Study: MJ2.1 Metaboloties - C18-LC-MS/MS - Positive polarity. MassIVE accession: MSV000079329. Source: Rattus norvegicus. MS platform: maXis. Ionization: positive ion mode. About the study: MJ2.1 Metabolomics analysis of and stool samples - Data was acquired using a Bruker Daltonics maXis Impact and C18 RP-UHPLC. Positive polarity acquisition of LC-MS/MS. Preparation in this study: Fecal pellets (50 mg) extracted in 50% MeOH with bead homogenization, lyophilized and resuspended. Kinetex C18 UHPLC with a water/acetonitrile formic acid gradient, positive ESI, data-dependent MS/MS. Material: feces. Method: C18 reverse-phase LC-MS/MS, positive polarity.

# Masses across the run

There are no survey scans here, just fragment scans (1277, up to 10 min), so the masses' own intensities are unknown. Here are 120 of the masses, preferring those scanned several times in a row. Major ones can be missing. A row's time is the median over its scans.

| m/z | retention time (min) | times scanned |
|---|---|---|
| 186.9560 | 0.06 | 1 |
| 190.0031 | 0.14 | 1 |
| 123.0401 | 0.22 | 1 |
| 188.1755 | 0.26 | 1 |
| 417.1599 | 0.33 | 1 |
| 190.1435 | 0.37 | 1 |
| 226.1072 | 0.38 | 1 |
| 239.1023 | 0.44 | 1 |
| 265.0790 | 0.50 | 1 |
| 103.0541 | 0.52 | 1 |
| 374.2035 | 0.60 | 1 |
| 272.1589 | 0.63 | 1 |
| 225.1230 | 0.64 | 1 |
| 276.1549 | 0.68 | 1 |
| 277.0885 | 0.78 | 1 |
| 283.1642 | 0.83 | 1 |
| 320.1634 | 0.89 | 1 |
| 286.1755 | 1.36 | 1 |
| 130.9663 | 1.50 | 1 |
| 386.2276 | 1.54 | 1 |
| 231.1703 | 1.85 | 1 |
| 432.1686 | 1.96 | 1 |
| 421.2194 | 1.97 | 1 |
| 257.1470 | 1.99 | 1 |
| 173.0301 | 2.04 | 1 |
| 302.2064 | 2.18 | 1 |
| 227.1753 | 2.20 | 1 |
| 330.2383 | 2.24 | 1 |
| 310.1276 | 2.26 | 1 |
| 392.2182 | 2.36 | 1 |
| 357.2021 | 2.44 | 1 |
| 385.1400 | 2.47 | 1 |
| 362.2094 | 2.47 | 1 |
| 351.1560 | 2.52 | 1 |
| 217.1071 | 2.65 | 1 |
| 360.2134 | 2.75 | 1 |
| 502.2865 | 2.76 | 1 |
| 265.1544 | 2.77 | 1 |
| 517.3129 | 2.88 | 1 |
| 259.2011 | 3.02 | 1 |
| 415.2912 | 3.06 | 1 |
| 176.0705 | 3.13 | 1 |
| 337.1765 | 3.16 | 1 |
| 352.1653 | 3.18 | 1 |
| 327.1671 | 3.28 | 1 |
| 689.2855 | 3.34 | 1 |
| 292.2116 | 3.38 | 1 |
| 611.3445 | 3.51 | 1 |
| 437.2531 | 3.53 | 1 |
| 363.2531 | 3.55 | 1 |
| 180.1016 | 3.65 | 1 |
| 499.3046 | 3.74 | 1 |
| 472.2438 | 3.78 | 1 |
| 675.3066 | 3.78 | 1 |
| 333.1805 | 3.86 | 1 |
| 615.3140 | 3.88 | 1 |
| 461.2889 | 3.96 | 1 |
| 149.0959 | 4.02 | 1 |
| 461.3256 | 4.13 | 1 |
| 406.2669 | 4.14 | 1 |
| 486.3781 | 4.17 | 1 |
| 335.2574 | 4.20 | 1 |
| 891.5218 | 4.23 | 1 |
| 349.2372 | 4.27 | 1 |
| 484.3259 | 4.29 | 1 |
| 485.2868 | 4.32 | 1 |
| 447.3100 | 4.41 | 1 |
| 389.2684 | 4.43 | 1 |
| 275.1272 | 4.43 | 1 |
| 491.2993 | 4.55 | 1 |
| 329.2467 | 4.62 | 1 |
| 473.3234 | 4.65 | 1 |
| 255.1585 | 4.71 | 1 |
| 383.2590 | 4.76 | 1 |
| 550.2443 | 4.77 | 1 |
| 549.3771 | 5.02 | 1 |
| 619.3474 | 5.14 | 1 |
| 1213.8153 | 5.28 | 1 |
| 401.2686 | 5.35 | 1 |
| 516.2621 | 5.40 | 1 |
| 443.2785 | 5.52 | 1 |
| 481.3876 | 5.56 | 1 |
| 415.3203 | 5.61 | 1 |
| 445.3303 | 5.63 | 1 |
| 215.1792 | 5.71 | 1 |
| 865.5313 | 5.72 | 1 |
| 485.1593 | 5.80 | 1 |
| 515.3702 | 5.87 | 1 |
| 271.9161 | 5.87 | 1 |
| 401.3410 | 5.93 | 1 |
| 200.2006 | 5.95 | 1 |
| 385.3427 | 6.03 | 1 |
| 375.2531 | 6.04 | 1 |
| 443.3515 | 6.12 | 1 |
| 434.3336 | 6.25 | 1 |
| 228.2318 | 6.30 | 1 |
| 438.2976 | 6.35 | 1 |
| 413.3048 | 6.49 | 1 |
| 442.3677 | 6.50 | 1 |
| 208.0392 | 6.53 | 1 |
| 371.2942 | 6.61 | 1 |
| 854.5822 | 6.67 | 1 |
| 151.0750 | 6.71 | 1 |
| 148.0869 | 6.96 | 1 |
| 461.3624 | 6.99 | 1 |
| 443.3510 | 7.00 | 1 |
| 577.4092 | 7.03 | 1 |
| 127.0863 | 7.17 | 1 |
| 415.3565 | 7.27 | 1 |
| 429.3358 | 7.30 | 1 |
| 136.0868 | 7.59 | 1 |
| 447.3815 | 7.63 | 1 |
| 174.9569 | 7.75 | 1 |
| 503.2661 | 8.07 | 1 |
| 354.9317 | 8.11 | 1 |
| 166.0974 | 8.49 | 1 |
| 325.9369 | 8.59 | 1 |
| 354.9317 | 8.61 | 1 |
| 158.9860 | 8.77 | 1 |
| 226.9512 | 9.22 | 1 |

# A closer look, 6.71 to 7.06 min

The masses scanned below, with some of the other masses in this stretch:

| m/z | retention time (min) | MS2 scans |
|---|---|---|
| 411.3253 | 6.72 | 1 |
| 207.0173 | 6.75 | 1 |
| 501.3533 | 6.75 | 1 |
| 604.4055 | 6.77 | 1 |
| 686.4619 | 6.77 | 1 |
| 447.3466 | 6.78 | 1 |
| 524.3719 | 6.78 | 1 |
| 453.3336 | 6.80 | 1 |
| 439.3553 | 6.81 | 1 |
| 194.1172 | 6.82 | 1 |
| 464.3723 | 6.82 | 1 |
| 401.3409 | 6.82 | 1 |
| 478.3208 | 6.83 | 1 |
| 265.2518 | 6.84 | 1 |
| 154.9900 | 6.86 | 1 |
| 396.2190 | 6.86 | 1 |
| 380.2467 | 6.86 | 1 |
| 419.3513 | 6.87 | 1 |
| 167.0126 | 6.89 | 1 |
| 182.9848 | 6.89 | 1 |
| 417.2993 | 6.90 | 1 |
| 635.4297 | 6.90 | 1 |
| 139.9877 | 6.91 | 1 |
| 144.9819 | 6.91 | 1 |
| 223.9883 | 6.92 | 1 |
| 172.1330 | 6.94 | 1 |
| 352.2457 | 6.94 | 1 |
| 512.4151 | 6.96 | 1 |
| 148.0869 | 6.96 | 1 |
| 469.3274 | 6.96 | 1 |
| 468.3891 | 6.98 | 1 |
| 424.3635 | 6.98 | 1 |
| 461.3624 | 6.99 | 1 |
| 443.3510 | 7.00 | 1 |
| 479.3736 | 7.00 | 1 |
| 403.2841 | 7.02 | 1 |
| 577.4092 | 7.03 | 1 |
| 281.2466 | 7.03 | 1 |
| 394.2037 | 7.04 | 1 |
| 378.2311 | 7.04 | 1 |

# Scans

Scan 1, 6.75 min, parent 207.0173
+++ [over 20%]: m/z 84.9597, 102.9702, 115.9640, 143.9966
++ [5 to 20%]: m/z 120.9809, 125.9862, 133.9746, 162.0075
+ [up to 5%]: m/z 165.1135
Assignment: Reads as inorganic or metal-containing ion.

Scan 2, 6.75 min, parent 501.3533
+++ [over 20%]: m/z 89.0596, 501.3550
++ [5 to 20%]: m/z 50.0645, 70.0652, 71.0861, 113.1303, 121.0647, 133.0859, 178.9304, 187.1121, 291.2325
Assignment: By mass alone: 133.0859 C6H13O3+, 121.0647 C8H9O+, 89.0596 C4H9O2+, 71.0861 C5H11+, 70.0652 C4H8N+. Possible markers: 133.0859 (polyethylene glycol unit), 89.0596 (polyethylene glycol unit), 70.0652 (proline immonium).

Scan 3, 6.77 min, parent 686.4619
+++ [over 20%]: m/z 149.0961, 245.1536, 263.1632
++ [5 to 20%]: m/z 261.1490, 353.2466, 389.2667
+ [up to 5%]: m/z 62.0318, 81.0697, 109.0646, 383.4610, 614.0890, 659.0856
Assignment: Best ion formula, uncertain: C40H64NO8+.
Peak assignments:
353.2466 C24H33O2+
263.1632 C16H23O3+
261.1490 C16H21O3+
245.1536 C16H21O2+
149.0961 C10H13O+
109.0646 C7H9O+

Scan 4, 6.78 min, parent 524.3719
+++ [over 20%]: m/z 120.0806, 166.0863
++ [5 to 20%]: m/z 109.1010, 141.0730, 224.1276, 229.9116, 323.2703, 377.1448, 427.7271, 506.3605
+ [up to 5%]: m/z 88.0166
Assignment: Tentatively phenylalaninolithocholic acid, CC(CCC(=O)NC(Cc1ccccc1)C(=O)O)C1CCC2C3CCC4CC(O)CCC4(C)C3CCC12C (C33H49NO4, [M+H]+). Likely class: Steroids and steroid derivatives.
Peak assignments:
224.1276 C12H18NO3+
166.0863 C9H12NO2+
120.0806 C8H10N+
109.1010 C8H13+
Chance of each structure for C33H49NO4 [M+H]+:
phenylalaninolithocholic acid, CC(CCC(=O)NC(Cc1ccccc1)C(=O)O)C1CCC2C3CCC4CC(O)CCC4(C)C3CCC12C (0.68)
other (0.32)

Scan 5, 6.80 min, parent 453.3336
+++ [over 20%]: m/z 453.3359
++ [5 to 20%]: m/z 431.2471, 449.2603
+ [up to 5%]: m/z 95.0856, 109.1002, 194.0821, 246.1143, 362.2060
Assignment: Best ion formula, uncertain: C28H46NaO3+. This ion alone may not settle the call.

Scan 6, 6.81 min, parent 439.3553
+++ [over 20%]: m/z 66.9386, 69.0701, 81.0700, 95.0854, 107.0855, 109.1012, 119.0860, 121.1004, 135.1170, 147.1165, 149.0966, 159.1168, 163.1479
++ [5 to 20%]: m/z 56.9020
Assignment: Best ion formula, uncertain: C30H47O2+.
Peak assignments:
163.1479 C12H19+
159.1168 C12H15+
149.0966 C10H13O+
147.1165 C11H15+
135.1170 C10H15+
121.1004 C9H13+
119.0860 C9H11+
109.1012 C8H13+
107.0855 C8H11+
95.0854 C7H11+
81.0700 C6H9+
69.0701 C5H9+

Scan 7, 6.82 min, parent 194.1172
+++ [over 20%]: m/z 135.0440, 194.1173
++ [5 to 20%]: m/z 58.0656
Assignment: Tentatively (4-carboxyphenyl)methyl-trimethylazanium, C[N+](C)(C)Cc1ccc(C(=O)O)cc1 (C11H16NO2, [M]+).
Peak assignments:
194.1173 C11H16NO2+ (precursor)
135.0440 C8H7O2+ loss of C3H9N
58.0656 C3H8N+
Chance of each structure for C11H16NO2 [M]+:
(4-carboxyphenyl)methyl-trimethylazanium, C[N+](C)(C)Cc1ccc(C(=O)O)cc1 (0.58)
(3-carboxyphenyl)methyl-trimethylazanium, C[N+](C)(C)Cc1cccc(C(=O)O)c1 (0.06)
other (0.36)

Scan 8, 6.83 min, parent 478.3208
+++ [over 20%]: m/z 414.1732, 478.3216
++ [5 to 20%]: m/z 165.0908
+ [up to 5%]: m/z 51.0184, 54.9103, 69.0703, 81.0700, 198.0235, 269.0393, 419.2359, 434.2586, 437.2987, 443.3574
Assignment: By mass alone: 81.0700 C6H9+, 69.0703 C5H9+.

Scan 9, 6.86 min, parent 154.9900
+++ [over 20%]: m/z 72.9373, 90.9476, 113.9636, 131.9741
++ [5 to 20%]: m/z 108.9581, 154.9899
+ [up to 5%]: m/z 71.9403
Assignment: Reads as inorganic or metal-containing ion.

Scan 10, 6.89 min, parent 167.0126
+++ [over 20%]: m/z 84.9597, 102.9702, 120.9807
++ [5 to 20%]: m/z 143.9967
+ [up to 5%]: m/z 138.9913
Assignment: Reads as inorganic or metal-containing ion.

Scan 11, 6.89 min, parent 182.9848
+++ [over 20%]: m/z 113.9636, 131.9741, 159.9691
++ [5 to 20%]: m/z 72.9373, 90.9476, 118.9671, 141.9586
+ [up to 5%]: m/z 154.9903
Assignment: Reads as inorganic or metal-containing ion.

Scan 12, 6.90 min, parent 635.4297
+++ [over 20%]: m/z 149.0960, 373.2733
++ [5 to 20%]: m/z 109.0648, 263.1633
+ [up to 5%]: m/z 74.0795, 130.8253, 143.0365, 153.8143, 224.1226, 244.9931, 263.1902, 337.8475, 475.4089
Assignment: By mass alone: 149.0960 C10H13O+, 109.0648 C7H9O+.

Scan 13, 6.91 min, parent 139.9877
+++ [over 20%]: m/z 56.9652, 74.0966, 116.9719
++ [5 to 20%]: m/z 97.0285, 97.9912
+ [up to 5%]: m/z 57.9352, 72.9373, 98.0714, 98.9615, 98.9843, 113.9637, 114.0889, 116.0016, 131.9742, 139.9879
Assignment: Reads as inorganic or metal-containing ion.

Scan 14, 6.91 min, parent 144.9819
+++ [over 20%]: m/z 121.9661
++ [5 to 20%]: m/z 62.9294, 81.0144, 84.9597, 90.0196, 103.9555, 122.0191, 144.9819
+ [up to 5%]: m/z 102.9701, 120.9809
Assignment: Reads as inorganic or metal-containing ion.

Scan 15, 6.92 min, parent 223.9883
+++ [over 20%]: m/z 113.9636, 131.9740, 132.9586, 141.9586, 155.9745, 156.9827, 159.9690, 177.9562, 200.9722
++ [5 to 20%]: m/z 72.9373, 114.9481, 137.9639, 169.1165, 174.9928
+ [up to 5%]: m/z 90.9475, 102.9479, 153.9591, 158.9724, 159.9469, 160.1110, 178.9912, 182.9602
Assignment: Reads as inorganic or metal-containing ion.

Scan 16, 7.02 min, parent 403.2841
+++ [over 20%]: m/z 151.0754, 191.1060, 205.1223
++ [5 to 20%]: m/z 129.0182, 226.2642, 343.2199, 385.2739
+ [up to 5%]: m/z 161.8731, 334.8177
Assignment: The ion is C25H39O4+.
Peak assignments:
385.2739 C25H37O3+ loss of H2O
205.1223 C13H17O2+
191.1060 C12H15O2+
151.0754 C9H11O2+
129.0182 C5H5O4+

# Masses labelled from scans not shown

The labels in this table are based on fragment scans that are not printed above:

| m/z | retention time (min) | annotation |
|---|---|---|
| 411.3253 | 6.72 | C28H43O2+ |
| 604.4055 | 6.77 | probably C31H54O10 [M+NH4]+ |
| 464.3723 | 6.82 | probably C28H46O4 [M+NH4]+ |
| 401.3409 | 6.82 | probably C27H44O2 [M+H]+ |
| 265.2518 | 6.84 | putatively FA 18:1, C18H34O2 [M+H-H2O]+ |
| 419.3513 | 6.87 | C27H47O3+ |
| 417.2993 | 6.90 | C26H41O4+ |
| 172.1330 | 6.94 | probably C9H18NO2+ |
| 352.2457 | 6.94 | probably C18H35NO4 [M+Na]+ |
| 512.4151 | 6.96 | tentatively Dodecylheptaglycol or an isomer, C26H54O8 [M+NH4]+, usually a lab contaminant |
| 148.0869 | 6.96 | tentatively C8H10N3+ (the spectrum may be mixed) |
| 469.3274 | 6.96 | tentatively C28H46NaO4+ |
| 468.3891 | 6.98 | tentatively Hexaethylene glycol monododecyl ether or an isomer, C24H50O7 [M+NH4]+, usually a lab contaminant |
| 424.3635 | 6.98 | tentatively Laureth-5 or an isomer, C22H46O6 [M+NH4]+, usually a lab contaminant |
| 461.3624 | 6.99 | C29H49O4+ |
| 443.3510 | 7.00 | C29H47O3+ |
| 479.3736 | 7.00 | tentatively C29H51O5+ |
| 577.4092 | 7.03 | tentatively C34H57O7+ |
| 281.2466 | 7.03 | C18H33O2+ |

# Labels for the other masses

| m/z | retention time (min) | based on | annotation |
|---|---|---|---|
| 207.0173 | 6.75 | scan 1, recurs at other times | probably an inorganic or metal-containing ion (perhaps background, or a peak's tail) |
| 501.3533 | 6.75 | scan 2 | not assigned |
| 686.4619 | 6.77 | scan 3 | tentatively C40H64NO8+ |
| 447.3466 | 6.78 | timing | probably [M+H]+ of the molecule that gives 464.3723 (C28H46O4) |
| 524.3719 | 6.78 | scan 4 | tentatively phenylalaninolithocholic acid, C33H49NO4 [M+H]+ |
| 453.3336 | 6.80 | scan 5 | tentatively C28H46NaO3+ |
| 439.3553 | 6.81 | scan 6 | tentatively C30H47O2+ |
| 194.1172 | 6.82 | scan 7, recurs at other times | tentatively (4-carboxyphenyl)methyl-trimethylazanium, C11H16NO2 [M]+, usually a lab contaminant (perhaps background, or a peak's tail) |
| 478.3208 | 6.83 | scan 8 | not assigned |
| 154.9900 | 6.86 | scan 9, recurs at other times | probably an inorganic or metal-containing ion (perhaps background, or a peak's tail) |
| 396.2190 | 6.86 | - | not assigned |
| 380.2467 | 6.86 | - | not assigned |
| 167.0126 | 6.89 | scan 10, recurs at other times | probably an inorganic or metal-containing ion (perhaps background, or a peak's tail) |
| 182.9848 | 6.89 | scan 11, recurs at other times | probably an inorganic or metal-containing ion (perhaps background, or a peak's tail) |
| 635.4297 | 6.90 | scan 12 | not assigned |
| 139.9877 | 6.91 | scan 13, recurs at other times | probably an inorganic or metal-containing ion (perhaps background, or a peak's tail) |
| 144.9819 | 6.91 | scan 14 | probably an inorganic or metal-containing ion |
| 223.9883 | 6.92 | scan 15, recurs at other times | probably an inorganic or metal-containing ion (perhaps background, or a peak's tail) |
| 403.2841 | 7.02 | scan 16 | C25H39O4+ |
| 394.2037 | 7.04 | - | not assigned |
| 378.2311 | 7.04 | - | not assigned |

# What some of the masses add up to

- At 6.82 min, 2 masses probably come from one molecule, C28H46O4: 464.3723 [M+NH4]+ and 447.3466 [M+H]+.